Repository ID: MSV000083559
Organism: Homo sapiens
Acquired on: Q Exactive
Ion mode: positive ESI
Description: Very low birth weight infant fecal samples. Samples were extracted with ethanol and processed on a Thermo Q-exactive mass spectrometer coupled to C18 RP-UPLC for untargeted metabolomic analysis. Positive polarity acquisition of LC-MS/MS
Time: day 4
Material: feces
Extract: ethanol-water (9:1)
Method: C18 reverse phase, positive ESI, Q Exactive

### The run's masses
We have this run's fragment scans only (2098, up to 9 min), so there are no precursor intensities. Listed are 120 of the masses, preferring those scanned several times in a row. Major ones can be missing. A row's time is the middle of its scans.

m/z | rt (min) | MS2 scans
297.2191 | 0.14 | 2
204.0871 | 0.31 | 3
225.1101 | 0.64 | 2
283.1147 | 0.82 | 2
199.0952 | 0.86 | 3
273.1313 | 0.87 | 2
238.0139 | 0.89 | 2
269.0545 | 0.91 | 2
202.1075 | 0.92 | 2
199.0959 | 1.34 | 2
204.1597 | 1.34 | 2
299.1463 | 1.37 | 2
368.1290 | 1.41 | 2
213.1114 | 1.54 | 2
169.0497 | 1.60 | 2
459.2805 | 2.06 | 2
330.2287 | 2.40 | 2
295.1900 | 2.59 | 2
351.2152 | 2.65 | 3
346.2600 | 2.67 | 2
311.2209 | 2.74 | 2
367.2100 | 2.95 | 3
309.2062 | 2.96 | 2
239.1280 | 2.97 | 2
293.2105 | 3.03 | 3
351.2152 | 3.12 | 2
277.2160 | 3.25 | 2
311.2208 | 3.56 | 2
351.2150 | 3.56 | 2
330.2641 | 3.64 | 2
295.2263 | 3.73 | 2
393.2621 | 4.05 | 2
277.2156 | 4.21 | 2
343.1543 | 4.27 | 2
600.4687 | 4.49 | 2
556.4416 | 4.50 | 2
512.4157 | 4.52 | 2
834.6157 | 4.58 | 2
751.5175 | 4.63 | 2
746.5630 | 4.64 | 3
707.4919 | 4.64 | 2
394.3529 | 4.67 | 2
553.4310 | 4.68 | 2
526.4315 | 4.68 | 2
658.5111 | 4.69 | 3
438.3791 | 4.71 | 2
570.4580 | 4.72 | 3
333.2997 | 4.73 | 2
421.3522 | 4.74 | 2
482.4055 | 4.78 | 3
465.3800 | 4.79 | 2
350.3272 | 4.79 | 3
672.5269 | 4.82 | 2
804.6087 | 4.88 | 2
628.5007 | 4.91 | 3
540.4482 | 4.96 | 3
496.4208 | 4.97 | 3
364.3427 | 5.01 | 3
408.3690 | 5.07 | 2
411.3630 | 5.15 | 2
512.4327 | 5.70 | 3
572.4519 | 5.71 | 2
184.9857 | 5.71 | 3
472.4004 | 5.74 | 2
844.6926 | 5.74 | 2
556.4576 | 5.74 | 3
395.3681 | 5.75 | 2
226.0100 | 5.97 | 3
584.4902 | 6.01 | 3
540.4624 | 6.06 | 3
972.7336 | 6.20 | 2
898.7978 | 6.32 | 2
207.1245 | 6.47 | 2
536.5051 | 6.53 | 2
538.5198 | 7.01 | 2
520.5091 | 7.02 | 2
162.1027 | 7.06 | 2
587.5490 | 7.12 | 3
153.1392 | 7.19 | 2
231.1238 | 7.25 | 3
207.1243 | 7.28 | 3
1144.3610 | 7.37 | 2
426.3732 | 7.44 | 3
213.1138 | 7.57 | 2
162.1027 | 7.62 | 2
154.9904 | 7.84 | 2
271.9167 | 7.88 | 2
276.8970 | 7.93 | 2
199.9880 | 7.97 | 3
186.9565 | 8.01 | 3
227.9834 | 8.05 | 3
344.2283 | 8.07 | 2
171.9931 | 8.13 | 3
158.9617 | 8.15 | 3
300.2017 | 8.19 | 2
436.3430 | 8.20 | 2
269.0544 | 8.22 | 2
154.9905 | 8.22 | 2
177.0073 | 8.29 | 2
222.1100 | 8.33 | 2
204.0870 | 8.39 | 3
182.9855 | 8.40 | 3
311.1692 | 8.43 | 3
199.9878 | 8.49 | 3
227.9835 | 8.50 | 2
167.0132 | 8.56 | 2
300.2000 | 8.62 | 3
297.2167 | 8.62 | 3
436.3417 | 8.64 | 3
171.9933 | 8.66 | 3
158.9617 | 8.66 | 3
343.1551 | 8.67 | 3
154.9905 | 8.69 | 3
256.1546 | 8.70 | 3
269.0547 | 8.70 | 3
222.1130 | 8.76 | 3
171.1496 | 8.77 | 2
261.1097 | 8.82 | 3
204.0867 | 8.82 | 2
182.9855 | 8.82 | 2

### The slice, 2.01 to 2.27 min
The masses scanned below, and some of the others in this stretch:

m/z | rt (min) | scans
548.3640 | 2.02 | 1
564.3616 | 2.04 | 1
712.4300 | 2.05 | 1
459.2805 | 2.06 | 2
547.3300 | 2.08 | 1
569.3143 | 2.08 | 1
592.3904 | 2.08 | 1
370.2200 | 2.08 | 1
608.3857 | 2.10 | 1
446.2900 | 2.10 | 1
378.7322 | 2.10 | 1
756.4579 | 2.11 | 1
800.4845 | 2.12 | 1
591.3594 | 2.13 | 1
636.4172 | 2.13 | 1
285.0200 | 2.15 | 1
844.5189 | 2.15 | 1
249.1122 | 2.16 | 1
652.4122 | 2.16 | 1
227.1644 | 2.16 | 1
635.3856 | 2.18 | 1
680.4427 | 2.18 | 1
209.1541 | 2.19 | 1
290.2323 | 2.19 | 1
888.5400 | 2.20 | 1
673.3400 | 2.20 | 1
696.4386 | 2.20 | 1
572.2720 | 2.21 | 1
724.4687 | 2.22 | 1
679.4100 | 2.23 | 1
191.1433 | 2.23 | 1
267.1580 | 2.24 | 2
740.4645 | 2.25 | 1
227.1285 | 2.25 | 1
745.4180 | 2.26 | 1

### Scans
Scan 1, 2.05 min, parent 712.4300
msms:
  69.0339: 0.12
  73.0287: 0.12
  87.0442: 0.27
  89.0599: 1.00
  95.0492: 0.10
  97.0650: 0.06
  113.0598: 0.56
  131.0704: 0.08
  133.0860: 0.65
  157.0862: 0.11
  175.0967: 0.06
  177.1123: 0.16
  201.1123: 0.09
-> Candidate ion formulas, none certain: C37H62NO12+ 0.12. By mass alone: 89.0599 C4H9O2+, 87.0442 C4H7O2+, 73.0287 C3H5O2+. Possible markers: 89.0599 (polyethylene glycol unit).

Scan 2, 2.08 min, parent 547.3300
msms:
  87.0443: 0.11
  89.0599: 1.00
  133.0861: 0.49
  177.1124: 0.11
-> [M+H]+ of C24H50O13, probably dodecaethylene glycol, OCCOCCOCCOCCOCCOCCOCCOCCOCCOCCOCCOCCO. (p = 0.84).
Peaks: 87.0443 C4H7O2+; 89.0599 C4H9O2+ from *CCOCCO; 133.0861 C6H13O3+ from *CCOCCOCCO; 177.1124 C8H17O4+ from *CCOCCOCCOCCO
Structure candidates for C24H50O13 [M+H]+, most likely first: 0.84 dodecaethylene glycol, OCCOCCOCCOCCOCCOCCOCCOCCOCCOCCOCCOCCO; 0.16 something else

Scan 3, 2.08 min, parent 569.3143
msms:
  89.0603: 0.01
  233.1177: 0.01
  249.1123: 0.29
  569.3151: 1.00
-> Appears at about the same time as scan 2, and the two masses fit one molecule, C24H50O13, as [M+H]+ there and [M+Na]+ here. [M+Na]+ of C24H50O13, probably dodecaethylene glycol, OCCOCCOCCOCCOCCOCCOCCOCCOCCOCCOCCOCCO. Another ion of the same compound would help confirm this. (p = 0.78).
Peaks: 89.0603 C4H9O2+ from *CCOCCO; 233.1177 C14H17O3+; 249.1123 C14H17O4+; 569.3151 C24H50NaO13+ (precursor)

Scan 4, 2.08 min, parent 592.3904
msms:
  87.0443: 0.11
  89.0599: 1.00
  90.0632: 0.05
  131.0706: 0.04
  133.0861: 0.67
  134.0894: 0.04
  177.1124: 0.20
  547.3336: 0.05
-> Ion C26H58NO13+, likely [M+NH4]+ of C26H54O13; structure open. (p = 0.77). Likely class: Organooxygen compounds.
Peaks: 87.0443 C4H7O2+; 89.0599 C4H9O2+; 131.0706 C6H11O3+; 133.0861 C6H13O3+; 177.1124 C8H17O4+; 547.3336 C24H51O13+ loss of C2H7N
Structure candidates for C26H54O13 [M+NH4]+, most likely first: 0.43 CCOCCOCCOCCOCCOCCOCCOCCOCCOCCOCCOCCOCCO; 0.05 OCCOCCOCCOCCOCCOCCCCOCCOCCOCCOCCOCCOCCO; 0.52 something else

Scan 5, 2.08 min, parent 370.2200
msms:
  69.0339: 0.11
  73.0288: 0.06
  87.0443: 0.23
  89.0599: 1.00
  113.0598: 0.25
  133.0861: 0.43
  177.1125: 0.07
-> Ion formula probably C19H32NO6+. This spectrum alone may not be enough to confirm it. (p = 0.53).
Peaks: 69.0339 C4H5O+; 73.0288 C3H5O2+; 87.0443 C4H7O2+; 89.0599 C4H9O2+; 113.0598 C6H9O2+; 133.0861 C6H13O3+; 177.1125 C8H17O4+

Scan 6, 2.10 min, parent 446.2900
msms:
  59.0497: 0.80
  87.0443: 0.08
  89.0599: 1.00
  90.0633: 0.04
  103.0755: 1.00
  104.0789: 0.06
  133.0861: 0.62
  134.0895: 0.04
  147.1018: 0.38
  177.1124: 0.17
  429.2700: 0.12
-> By mass alone: 89.0599 C4H9O2+, 87.0443 C4H7O2+, 59.0497 C3H7O+. Possible markers: 89.0599 (polyethylene glycol unit).

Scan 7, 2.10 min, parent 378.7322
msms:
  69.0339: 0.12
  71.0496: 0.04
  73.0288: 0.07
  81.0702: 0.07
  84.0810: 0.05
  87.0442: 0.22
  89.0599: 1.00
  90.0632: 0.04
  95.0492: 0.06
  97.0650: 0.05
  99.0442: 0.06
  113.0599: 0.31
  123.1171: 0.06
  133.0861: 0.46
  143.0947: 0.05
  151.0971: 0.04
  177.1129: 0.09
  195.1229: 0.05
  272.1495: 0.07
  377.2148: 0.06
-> By mass alone: 123.1171 C9H15+, 89.0599 C4H9O2+, 87.0442 C4H7O2+, 84.0810 C5H10N+, 81.0702 C6H9+, 73.0288 C3H5O2+. Possible markers: 89.0599 (polyethylene glycol unit).

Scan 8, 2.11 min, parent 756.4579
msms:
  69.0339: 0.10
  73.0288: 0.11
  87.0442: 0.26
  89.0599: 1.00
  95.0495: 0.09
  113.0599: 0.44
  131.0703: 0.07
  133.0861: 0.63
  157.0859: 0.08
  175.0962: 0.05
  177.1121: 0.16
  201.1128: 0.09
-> By mass alone: 89.0599 C4H9O2+, 87.0442 C4H7O2+, 73.0288 C3H5O2+. Possible markers: 89.0599 (polyethylene glycol unit).

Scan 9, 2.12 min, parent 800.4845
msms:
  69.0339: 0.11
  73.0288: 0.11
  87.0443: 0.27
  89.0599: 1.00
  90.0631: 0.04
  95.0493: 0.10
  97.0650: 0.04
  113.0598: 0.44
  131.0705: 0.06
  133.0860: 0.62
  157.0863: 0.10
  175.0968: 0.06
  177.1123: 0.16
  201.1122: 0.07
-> By mass alone: 89.0599 C4H9O2+, 87.0443 C4H7O2+, 73.0288 C3H5O2+. Possible markers: 89.0599 (polyethylene glycol unit).

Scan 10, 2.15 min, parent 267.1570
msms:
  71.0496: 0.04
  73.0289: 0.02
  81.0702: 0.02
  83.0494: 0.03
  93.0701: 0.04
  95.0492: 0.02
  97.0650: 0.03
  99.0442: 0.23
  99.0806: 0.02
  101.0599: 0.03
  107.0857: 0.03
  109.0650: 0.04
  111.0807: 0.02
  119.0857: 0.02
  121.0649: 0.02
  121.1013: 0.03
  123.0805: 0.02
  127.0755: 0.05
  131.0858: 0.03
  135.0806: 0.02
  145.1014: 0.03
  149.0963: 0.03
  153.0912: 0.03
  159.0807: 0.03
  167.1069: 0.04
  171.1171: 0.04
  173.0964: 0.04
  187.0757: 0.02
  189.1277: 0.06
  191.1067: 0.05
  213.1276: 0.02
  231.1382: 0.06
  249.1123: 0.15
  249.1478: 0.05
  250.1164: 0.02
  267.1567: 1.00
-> Neutral losses: H2O to 249.1478. By mass alone: 81.0702 C6H9+, 73.0289 C3H5O2+.

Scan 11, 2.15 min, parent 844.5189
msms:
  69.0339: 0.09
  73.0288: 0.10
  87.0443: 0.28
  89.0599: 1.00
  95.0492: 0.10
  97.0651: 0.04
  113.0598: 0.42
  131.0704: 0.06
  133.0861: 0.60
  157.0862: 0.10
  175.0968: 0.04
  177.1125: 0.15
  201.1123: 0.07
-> By mass alone: 89.0599 C4H9O2+, 87.0443 C4H7O2+, 73.0288 C3H5O2+. Possible markers: 89.0599 (polyethylene glycol unit).

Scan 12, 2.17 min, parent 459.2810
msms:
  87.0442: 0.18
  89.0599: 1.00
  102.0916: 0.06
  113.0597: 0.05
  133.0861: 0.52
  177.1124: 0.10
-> [M+H]+ of C20H42O11, probably decaethylene glycol, OCCOCCOCCOCCOCCOCCOCCOCCOCCOCCO. (p = 0.77). Likely class: Organooxygen compounds.
Peaks: 87.0442 C4H7O2+; 89.0599 C4H9O2+ from *CCOCCO; 113.0597 C6H9O2+; 133.0861 C6H13O3+ from *CCOCCOCCO; 177.1124 C8H17O4+ from *CCOCCOCCOCCO
Structure candidates for C20H42O11 [M+H]+, most likely first: 0.77 decaethylene glycol, OCCOCCOCCOCCOCCOCCOCCOCCOCCOCCO; 0.23 something else

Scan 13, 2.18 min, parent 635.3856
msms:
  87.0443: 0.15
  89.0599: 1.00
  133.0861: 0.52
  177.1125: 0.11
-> [M+H]+ of C28H58O15, probably HO-PEG14-OH, OCCOCCOCCOCCOCCOCCOCCOCCOCCOCCOCCOCCOCCOCCO. (p = 0.83). Likely class: Organooxygen compounds.
Peaks: 87.0443 C4H7O2+; 89.0599 C4H9O2+ from *CCOCCO; 133.0861 C6H13O3+ from *CCOCCOCCO; 177.1125 C8H17O4+ from *CCOCCOCCOCCO
Structure candidates for C28H58O15 [M+H]+, most likely first: 0.83 HO-PEG14-OH, OCCOCCOCCOCCOCCOCCOCCOCCOCCOCCOCCOCCOCCOCCO; 0.17 something else

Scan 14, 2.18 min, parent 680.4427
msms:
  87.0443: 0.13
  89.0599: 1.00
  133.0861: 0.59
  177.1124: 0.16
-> Ion C30H66NO15+, likely [M+NH4]+ of C30H62O15; structure open. (p = 0.87). Likely class: Organooxygen compounds.
Peaks: 87.0443 C4H7O2+; 89.0599 C4H9O2+; 133.0861 C6H13O3+; 177.1124 C8H17O4+
Structure candidates for C30H62O15 [M+NH4]+, most likely first: 0.43 CCOCCOCCOCCOCCOCCOCCOCCOCCOCCOCCOCCOCCOCCOCCO; 0.17 OCCOCCOCCOCCOCCOCCOCCCCOCCOCCOCCOCCOCCOCCOCCO; 0.40 something else

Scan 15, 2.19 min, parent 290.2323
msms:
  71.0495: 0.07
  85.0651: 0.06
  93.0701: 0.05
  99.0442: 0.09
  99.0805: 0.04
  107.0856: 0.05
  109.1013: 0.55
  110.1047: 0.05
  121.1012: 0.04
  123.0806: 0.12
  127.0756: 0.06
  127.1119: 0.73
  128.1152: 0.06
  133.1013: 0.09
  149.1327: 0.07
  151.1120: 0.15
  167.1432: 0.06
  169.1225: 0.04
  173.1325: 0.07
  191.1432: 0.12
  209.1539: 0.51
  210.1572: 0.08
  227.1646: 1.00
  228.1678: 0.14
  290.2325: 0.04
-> Ion C15H32NO4+, likely [M+NH4]+ of C15H28O4; structure open. (p = 0.85).
Peaks: 71.0495 C4H7O+; 85.0651 C5H9O+; 93.0701 C7H9+; 99.0442 C5H7O2+; 99.0805 C6H11O+; 107.0856 C8H11+; 109.1013 C8H13+; 121.1012 C9H13+; 123.0806 C8H11O+; 127.0756 C7H11O2+; 127.1119 C8H15O+; 133.1013 C10H13+; 149.1327 C11H17+; 151.1120 C10H15O+; 173.1325 C13H17+; 191.1432 C13H19O+; 209.1539 C13H21O2+; 227.1646 C13H23O3+; 290.2325 C15H32NO4+ (precursor)

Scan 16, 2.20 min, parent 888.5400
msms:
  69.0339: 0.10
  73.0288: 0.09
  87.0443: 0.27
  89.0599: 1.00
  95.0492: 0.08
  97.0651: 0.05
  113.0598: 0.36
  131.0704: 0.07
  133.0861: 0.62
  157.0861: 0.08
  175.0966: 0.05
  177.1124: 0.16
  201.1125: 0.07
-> By mass alone: 89.0599 C4H9O2+, 87.0443 C4H7O2+, 73.0288 C3H5O2+. Possible markers: 89.0599 (polyethylene glycol unit).

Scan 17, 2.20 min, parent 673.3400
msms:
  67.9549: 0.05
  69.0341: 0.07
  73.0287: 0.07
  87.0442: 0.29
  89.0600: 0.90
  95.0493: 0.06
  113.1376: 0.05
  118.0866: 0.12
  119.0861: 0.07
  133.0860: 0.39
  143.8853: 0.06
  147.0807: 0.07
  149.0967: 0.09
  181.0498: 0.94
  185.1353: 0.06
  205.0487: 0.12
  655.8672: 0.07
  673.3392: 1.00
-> Comes out with scan 13, and together they fit one molecule, C28H58O15, as [M+H]+ there and [M+K]+ here. [M+K]+ of C28H58O15, probably HO-PEG14-OH, OCCOCCOCCOCCOCCOCCOCCOCCOCCOCCOCCOCCOCCOCCO. (p = 0.71). Likely class: Organooxygen compounds. Another ion of the same compound would help confirm this.
Peaks: 69.0341 C4H5O+; 73.0287 C3H5O2+; 87.0442 C4H7O2+; 89.0600 C4H9O2+ from *CCOCCO; 95.0493 C6H7O+; 119.0861 C9H11+; 133.0860 C6H13O3+ from *CCOCCOCCO; 147.0807 C10H11O+; 149.0967 C10H13O+; 181.0498 C9H9O4+; 673.3392 C28H58KO15+ (precursor)

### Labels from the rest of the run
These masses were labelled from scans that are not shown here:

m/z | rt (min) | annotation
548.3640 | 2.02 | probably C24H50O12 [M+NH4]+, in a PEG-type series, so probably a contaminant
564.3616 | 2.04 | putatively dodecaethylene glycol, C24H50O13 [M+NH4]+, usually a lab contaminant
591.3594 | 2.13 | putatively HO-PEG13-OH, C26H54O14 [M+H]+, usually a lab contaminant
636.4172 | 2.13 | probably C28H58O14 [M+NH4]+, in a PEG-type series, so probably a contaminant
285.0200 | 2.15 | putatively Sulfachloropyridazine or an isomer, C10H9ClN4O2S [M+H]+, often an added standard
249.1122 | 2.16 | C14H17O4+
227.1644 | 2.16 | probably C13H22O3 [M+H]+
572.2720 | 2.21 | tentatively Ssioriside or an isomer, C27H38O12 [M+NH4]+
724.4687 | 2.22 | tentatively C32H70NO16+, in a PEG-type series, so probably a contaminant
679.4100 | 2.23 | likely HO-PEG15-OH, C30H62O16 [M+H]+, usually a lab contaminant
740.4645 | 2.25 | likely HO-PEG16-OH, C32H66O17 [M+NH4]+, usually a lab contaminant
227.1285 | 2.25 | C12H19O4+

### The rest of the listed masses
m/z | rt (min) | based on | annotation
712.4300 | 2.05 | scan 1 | no label
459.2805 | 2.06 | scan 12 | likely decaethylene glycol, C20H42O11 [M+H]+, usually a lab contaminant
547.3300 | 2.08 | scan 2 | likely dodecaethylene glycol, C24H50O13 [M+H]+, usually a lab contaminant
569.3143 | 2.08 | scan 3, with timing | probably [M+Na]+ of the molecule that gives 547.3300 (likely dodecaethylene glycol), usually a lab contaminant
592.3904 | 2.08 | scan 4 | probably C26H54O13 [M+NH4]+, in a PEG-type series, so probably a contaminant
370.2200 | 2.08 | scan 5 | tentatively C19H32NO6+
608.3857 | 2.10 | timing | probably [M+NH4]+ of the molecule that gives 591.3594 (putatively HO-PEG13-OH), usually a lab contaminant
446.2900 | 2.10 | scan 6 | no label
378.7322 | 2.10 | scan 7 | no label
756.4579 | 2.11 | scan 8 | no label
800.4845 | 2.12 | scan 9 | no label
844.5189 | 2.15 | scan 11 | no label
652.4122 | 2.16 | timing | probably [M+NH4]+ of the molecule that gives 635.3856 (likely HO-PEG14-OH), usually a lab contaminant
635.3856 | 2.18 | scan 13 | likely HO-PEG14-OH, C28H58O15 [M+H]+, usually a lab contaminant
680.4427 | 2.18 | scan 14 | probably C30H62O15 [M+NH4]+, in a PEG-type series, so probably a contaminant
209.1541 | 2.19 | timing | probably [M+H-H2O]+ of the molecule that gives 227.1644 (C13H22O3)
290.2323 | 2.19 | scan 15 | probably C15H28O4 [M+NH4]+
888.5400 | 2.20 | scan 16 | no label
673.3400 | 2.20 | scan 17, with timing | probably [M+K]+ of the molecule that gives 635.3856 (likely HO-PEG14-OH), usually a lab contaminant
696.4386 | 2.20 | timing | probably [M+NH4]+ of the molecule that gives 679.4100 (likely HO-PEG15-OH), usually a lab contaminant
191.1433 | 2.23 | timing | probably [M+H-2H2O]+ of the molecule that gives 227.1644 (C13H22O3)
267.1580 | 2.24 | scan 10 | no label
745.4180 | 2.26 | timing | probably [M+Na]+ of the molecule that gives 740.4645 (likely HO-PEG16-OH), usually a lab contaminant

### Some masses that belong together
- At 2.08 min, 2 masses probably come from one molecule, likely dodecaethylene glycol (C24H50O13), usually a lab contaminant: 547.3300 [M+H]+ and 569.3143 [M+Na]+.
- At 2.13 min, 2 masses probably come from one molecule, putatively HO-PEG13-OH (C26H54O14), usually a lab contaminant: 591.3594 [M+H]+ and 608.3857 [M+NH4]+.
- At 2.16 min, 3 masses probably come from one molecule, C13H22O3: 227.1644 [M+H]+, 209.1541 [M+H-H2O]+ and 191.1433 [M+H-2H2O]+.
- At 2.18 min, 3 masses probably come from one molecule, likely HO-PEG14-OH (C28H58O15), usually a lab contaminant: 635.3856 [M+H]+, 652.4122 [M+NH4]+ and 673.3400 [M+K]+.
- At 2.23 min, 2 masses probably come from one molecule, likely HO-PEG15-OH (C30H62O16), usually a lab contaminant: 679.4100 [M+H]+ and 696.4386 [M+NH4]+.
- At 2.25 min, 2 masses probably come from one molecule, likely HO-PEG16-OH (C32H66O17), usually a lab contaminant: 740.4645 [M+NH4]+ and 745.4180 [M+Na]+.